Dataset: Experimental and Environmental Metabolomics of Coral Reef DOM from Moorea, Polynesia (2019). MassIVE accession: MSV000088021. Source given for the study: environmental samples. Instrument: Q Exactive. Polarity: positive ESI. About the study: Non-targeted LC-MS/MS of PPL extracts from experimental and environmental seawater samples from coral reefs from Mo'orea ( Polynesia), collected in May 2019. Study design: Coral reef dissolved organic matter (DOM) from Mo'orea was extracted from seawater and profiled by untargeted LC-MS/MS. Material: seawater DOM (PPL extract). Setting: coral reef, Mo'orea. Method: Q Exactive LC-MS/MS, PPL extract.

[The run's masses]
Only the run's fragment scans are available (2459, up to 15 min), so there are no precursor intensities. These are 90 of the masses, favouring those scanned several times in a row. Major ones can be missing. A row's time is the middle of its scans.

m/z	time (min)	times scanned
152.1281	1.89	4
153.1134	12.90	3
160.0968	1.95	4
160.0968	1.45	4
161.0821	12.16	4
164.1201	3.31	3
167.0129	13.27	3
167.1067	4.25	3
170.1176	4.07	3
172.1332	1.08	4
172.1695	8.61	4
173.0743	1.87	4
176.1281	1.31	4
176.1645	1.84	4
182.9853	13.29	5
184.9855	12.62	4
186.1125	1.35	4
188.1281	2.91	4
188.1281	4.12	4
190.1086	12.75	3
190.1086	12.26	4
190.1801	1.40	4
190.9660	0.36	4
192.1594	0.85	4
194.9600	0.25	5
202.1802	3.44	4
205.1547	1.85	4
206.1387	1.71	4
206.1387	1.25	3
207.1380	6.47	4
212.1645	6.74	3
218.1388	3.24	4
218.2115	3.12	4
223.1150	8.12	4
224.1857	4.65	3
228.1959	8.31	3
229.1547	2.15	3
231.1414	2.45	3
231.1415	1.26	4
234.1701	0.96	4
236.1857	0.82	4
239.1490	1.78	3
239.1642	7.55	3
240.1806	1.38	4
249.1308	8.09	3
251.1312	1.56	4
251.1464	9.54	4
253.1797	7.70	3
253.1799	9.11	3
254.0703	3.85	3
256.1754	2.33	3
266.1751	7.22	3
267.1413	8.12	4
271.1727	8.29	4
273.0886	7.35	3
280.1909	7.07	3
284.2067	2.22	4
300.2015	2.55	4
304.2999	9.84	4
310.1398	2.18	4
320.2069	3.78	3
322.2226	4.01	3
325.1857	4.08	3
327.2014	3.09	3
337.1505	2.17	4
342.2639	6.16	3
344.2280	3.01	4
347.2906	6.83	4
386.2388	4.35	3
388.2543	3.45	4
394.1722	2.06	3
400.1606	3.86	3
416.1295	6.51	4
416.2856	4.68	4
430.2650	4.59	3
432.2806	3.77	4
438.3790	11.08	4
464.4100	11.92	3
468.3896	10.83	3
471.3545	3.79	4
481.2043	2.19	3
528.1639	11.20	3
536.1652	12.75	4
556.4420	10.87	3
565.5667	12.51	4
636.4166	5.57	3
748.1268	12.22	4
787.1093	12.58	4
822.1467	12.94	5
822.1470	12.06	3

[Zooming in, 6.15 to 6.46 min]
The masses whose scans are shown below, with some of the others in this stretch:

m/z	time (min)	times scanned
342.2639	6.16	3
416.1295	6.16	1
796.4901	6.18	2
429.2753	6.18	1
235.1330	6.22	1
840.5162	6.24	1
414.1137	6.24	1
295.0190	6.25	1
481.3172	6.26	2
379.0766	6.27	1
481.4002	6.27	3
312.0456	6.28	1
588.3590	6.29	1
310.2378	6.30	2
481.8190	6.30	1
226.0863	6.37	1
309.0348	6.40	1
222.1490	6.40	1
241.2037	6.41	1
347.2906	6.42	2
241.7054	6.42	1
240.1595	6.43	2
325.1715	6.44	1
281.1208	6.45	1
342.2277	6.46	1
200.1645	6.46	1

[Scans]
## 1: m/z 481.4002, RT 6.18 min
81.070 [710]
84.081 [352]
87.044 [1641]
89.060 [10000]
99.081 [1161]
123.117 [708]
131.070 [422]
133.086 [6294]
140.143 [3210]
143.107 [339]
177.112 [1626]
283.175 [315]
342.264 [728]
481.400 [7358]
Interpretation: Likely Bis(2,2,6,6-tetramethyl-4-piperidyl)sebacate, CC1(C)CC(OC(=O)CCCCCCCCC(=O)OC2CC(C)(C)NC(C)(C)C2)CC(C)(C)N1 or a close isomer (C28H52N2O4, [M+H]+). Class: Fatty Acyls.
Annotated peaks: m/z 481.400 precursor | m/z 342.264 C19H36NO4+ | m/z 140.143 C9H18N+ | m/z 131.070 C6H11O3+ | m/z 123.117 C9H15+ | m/z 99.081 C6H11O+ | m/z 87.044 C4H7O2+ | m/z 81.070 C6H9+

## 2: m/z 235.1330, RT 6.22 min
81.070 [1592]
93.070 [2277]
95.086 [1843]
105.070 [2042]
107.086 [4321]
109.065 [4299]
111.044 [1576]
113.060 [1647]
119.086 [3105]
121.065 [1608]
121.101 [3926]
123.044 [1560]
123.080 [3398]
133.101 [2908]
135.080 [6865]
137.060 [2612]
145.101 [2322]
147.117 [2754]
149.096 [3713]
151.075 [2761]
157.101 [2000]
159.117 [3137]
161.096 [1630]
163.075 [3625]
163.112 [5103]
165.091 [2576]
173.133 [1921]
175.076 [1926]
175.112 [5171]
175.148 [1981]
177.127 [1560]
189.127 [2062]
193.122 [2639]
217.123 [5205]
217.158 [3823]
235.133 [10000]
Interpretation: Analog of Eremofortin B (C=C(C)C1CC2(C)C(=CC1=O)C1OC1C(O)C2C); mass difference -14.0157, -CH2. That gives C14H18O3 ([M+H]+). The scaffold is a hypothesis.
Annotated peaks: m/z 235.133 precursor | m/z 217.123 C14H17O2+ | m/z 189.127 C13H17O+ | m/z 177.127 C12H17O+ | m/z 175.112 C12H15O+ | m/z 175.076 C11H11O2+ | m/z 173.133 C13H17+ | m/z 165.091 C10H13O2+ | m/z 163.112 C11H15O+ | m/z 163.075 C10H11O2+ | m/z 161.096 C11H13O+ | m/z 159.117 C12H15+ | m/z 157.101 C12H13+ | m/z 151.075 C9H11O2+ | m/z 149.096 C10H13O+ | m/z 147.117 C11H15+ | m/z 145.101 C11H13+ | m/z 137.060 C8H9O2+ | m/z 135.080 C9H11O+ | m/z 133.101 C10H13+ | m/z 123.080 C8H11O+ | m/z 123.044 C7H7O2+ | m/z 121.101 C9H13+ | m/z 121.065 C8H9O+ | m/z 119.086 C9H11+ | m/z 109.065 C7H9O+ | m/z 107.086 C8H11+ | m/z 105.070 C8H9+ | m/z 95.086 C7H11+ | m/z 93.070 C7H9+ | m/z 81.070 C6H9+

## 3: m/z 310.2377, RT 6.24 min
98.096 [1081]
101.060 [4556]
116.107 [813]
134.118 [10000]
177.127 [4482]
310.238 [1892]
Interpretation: Likely formula C18H31NO3 ([M+H]+, ion C18H32NO3+). Class: Benzene and substituted derivatives.
Annotated peaks: m/z 310.238 precursor | m/z 177.127 C12H17O+ | m/z 134.118 C6H16NO2+ | m/z 116.107 C6H14NO+ | m/z 101.060 C5H9O2+ | m/z 98.096 C6H12N+

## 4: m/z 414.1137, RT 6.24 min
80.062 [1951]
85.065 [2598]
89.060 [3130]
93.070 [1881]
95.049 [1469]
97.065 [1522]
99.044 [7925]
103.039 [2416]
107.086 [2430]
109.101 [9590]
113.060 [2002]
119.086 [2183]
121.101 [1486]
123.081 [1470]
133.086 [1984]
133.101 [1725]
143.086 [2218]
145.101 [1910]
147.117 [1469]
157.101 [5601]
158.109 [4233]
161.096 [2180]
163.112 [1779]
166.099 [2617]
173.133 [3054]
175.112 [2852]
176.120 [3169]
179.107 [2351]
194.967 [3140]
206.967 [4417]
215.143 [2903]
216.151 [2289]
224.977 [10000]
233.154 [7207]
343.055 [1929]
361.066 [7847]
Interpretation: By mass alone: 173.133 C13H17+, 163.112 C11H15O+, 157.101 C12H13+, 147.117 C11H15+, 145.101 C11H13+, 143.086 C11H11+, 133.101 C10H13+, 133.086 C6H13O3+, 123.081 C8H11O+, 121.101 C9H13+, 119.086 C9H11+, 113.060 C6H9O2+, 109.101 C8H13+, 107.086 C8H11+, 103.039 C4H7O3+, 99.044 C5H7O2+, 97.065 C6H9O+, 95.049 C6H7O+, 93.070 C7H9+, 89.060 C4H9O2+, 85.065 C5H9O+. Ranked ion formulas (unconfirmed): C19H25ClNO5S+, score 0.11. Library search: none.

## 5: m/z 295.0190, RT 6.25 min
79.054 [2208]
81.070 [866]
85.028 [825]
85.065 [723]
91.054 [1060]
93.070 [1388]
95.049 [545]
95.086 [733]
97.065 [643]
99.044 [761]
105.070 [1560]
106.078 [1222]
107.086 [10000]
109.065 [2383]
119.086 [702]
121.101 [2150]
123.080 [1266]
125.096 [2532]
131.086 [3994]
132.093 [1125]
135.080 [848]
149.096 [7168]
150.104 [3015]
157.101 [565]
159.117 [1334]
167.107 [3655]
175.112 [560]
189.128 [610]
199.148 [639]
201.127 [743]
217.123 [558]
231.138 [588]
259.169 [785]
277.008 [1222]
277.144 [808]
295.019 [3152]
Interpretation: Neutral losses: H2O to 277.008. By mass alone: 93.070 C7H9+, 91.054 C7H7+, 85.065 C5H9O+, 85.028 C4H5O2+, 81.070 C6H9+, 79.054 C6H7+. No formula scored well. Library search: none.

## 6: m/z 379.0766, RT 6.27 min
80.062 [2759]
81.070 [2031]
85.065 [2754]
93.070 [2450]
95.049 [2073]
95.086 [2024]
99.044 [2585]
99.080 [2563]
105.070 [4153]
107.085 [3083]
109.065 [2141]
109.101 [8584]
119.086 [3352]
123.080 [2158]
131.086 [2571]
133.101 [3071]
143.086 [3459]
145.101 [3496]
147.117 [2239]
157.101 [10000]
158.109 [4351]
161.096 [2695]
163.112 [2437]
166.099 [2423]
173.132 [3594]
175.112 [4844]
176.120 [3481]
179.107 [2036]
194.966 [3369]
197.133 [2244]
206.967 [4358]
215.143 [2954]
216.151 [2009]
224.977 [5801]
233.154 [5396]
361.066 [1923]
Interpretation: Neutral losses: H2O to 361.066. By mass alone: 173.132 C13H17+, 163.112 C11H15O+, 157.101 C12H13+, 147.117 C11H15+, 145.101 C11H13+, 143.086 C11H11+, 133.101 C10H13+, 131.086 C10H11+, 123.080 C8H11O+, 119.086 C9H11+, 109.101 C8H13+, 109.065 C7H9O+, 107.085 C8H11+, 105.070 C8H9+, 99.080 C6H11O+, 99.044 C5H7O2+, 95.086 C7H11+, 95.049 C6H7O+, 93.070 C7H9+, 85.065 C5H9O+, 81.070 C6H9+. Ranked ion formulas (unconfirmed): C16H20BrN4O2+, score 0.45; C19H20ClO4S+, score 0.42. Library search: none.

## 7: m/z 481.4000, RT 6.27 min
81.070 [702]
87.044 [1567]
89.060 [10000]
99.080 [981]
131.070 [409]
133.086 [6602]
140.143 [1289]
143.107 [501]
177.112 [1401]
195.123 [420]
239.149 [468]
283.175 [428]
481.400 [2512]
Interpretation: Likely Bis(2,2,6,6-tetramethyl-4-piperidyl)sebacate, CC1(C)CC(OC(=O)CCCCCCCCC(=O)OC2CC(C)(C)NC(C)(C)C2)CC(C)(C)N1 or a close isomer (C28H52N2O4, [M+H]+). Class: Fatty Acyls.
Annotated peaks: m/z 481.400 precursor | m/z 143.107 C8H15O2+ | m/z 140.143 C9H18N+ | m/z 131.070 C6H11O3+ | m/z 99.080 C6H11O+ | m/z 87.044 C4H7O2+ | m/z 81.070 C6H9+

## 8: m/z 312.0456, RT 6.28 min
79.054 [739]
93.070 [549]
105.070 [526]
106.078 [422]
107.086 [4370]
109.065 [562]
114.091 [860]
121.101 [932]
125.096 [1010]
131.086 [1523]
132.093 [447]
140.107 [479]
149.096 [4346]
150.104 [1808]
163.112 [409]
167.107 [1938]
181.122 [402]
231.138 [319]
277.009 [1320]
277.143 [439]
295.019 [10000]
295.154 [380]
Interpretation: Neutral losses: NH3 to 295.019, H2O + NH3 to 277.009. By mass alone: 109.065 C7H9O+, 107.086 C8H11+, 105.070 C8H9+, 93.070 C7H9+, 79.054 C6H7+. Ranked ion formulas (unconfirmed): C13H15NO4PS+, score 0.46; C14H15ClNO3S+, score 0.39. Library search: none.

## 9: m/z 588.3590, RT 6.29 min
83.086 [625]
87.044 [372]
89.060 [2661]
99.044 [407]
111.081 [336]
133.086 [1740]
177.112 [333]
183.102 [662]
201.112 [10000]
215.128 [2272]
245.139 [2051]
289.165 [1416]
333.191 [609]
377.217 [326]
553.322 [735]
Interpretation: Likely formula C26H50O13 ([M+NH4]+, ion C26H54NO13+).
Annotated peaks: m/z 553.322 C26H49O12+ | m/z 289.165 C14H25O6+ | m/z 245.139 C12H21O5+ | m/z 215.128 C11H19O4+ | m/z 201.112 C10H17O4+ | m/z 183.102 C10H15O3+ | m/z 133.086 C6H13O3+ | m/z 99.044 C5H7O2+ | m/z 89.060 C4H9O2+ | m/z 83.086 C6H11+
Possible structures for C26H50O13 [M+NH4]+ (probability): O=C(CCCCCCC(=O)OCCOCCOCCOCCOCCO)OCCOCCOCCOCCO (in silico): 0.19 | none of these: 0.81

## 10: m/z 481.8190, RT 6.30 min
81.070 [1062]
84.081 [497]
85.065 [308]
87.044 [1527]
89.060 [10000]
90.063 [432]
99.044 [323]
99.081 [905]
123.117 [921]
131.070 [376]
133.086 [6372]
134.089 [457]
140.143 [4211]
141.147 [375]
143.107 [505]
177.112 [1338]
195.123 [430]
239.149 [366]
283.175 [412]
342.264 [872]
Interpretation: By mass alone: 143.107 C8H15O2+, 140.143 C9H18N+, 133.086 C6H13O3+, 123.117 C9H15+, 99.081 C6H11O+, 89.060 C4H9O2+, 87.044 C4H7O2+, 81.070 C6H9+. No formula scored well. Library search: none.

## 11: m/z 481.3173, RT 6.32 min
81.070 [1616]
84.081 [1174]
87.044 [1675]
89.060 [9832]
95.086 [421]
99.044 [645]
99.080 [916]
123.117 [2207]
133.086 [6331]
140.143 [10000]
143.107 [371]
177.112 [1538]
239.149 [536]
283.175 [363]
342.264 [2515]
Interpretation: By mass alone: 140.143 C9H18N+, 133.086 C6H13O3+, 123.117 C9H15+, 99.080 C6H11O+, 99.044 C5H7O2+, 89.060 C4H9O2+, 87.044 C4H7O2+, 84.081 C5H10N+, 81.070 C6H9+. No formula scored well. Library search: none.

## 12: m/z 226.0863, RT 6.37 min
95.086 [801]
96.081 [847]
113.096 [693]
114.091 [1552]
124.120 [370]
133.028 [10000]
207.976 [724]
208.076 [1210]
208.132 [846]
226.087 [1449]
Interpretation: Likely formula C14H11NO2 ([M+H]+, ion C14H12NO2+).
Annotated peaks: m/z 226.087 precursor | m/z 208.076 C14H10NO+ | m/z 133.028 C8H5O2+

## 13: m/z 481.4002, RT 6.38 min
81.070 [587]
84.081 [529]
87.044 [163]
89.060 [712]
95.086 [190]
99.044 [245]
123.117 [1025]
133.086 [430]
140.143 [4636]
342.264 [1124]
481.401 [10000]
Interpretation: Likely formula C28H52N2O4 ([M+H]+, ion C28H53N2O4+). Class: Fatty Acyls.
Annotated peaks: m/z 481.401 precursor | m/z 342.264 C19H36NO4+ | m/z 140.143 C9H18N+ | m/z 123.117 C9H15+ | m/z 99.044 C5H7O2+ | m/z 95.086 C7H11+ | m/z 84.081 C5H10N+ | m/z 81.070 C6H9+
Possible structures for C28H52N2O4 [M+H]+ (probability): Bis(2,2,6,6-tetramethyl-4-piperidyl)sebacate, CC1(C)CC(OC(=O)CCCCCCCCC(=O)OC2CC(C)(C)NC(C)(C)C2)CC(C)(C)N1: 0.16 | CC1(C)CC(OC(=O)C(CCCCCCCC(=O)O)C2CC(C)(C)NC(C)(C)C2)CC(C)(C)N1: 0.04 | bis(2,2,4,6-tetramethylpiperidin-4-yl) decanedioate, CC1CC(C)(OC(=O)CCCCCCCCC(=O)OC2(C)CC(C)NC(C)(C)C2)CC(C)(C)N1: 0.03 | bis(2,2,6,6-tetramethylpiperidin-3-yl) decanedioate, CC1(C)CCC(OC(=O)CCCCCCCCC(=O)OC2CCC(C)(C)NC2(C)C)C(C)(C)N1: 0.03 | none of these: 0.74

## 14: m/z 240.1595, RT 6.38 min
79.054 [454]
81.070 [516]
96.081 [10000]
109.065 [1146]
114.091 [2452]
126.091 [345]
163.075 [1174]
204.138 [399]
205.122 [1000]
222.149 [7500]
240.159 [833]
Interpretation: Ion formula C13H22NO3+; adduct and structure open.
Annotated peaks: m/z 240.159 precursor | m/z 222.149 C13H20NO2+ | m/z 205.122 C13H17O2+ | m/z 163.075 C10H11O2+ | m/z 114.091 C6H12NO+ | m/z 109.065 C7H9O+ | m/z 96.081 C6H10N+ | m/z 81.070 C6H9+ | m/z 79.054 C6H7+

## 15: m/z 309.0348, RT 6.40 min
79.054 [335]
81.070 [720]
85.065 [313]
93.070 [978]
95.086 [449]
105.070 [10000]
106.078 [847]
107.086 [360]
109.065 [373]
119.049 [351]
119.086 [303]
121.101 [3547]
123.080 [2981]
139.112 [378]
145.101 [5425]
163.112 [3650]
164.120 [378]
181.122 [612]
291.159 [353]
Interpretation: By mass alone: 105.070 C8H9+, 93.070 C7H9+, 81.070 C6H9+. No formula scored well. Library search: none.

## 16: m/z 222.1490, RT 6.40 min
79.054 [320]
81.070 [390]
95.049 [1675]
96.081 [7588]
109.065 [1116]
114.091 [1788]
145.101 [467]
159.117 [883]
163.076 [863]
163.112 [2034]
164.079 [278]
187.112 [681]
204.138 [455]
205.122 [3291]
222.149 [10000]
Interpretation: Ion formula C13H20NO2+; adduct and structure open.
Annotated peaks: m/z 222.149 precursor | m/z 205.122 C13H17O2+ | m/z 204.138 C13H18NO+ | m/z 187.112 C13H15O+ | m/z 163.112 C11H15O+ | m/z 163.076 C10H11O2+ | m/z 159.117 C12H15+ | m/z 145.101 C11H13+ | m/z 114.091 C6H12NO+ | m/z 109.065 C7H9O+ | m/z 96.081 C6H10N+ | m/z 95.049 C6H7O+ | m/z 81.070 C6H9+ | m/z 79.054 C6H7+

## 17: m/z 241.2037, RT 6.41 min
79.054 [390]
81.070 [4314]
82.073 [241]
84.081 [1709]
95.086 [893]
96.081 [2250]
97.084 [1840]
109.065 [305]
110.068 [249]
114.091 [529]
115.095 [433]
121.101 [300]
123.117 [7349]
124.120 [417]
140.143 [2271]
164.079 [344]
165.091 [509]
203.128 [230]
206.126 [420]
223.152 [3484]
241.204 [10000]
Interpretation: By mass alone: 140.143 C9H18N+, 114.091 C6H12NO+, 96.081 C6H10N+, 84.081 C5H10N+. No formula scored well. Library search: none.

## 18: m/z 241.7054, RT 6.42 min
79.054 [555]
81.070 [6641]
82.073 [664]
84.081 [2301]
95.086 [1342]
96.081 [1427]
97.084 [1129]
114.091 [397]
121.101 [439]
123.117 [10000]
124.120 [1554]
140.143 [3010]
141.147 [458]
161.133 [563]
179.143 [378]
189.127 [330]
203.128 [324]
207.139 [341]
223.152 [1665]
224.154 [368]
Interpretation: No formula scored well. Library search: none.

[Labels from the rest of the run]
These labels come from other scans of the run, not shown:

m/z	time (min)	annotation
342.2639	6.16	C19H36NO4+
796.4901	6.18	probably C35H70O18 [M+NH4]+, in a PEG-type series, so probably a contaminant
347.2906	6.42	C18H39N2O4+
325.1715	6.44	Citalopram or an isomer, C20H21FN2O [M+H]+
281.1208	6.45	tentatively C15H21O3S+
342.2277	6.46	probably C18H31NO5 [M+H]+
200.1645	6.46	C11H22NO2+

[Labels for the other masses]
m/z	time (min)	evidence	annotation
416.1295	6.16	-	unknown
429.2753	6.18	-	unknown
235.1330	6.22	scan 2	probably C14H18O3 [M+H]+
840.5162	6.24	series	probably a PEG-type polymer or detergent, in a series with steps of C2H4O
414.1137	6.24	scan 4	unknown
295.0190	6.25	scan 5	unknown
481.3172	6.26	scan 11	unknown
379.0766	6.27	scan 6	unknown
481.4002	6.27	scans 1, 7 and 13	likely Bis(2,2,6,6-tetramethyl-4-piperidyl)sebacate or an isomer, C28H52N2O4 [M+H]+, usually a lab contaminant
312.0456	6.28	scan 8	unknown
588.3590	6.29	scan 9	probably C26H50O13 [M+NH4]+
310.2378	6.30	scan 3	probably C18H31NO3 [M+H]+
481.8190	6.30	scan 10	unknown
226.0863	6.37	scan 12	probably C14H11NO2 [M+H]+
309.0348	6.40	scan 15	unknown
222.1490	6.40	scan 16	C13H20NO2+
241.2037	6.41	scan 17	unknown
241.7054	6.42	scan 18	unknown
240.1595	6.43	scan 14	C13H22NO3+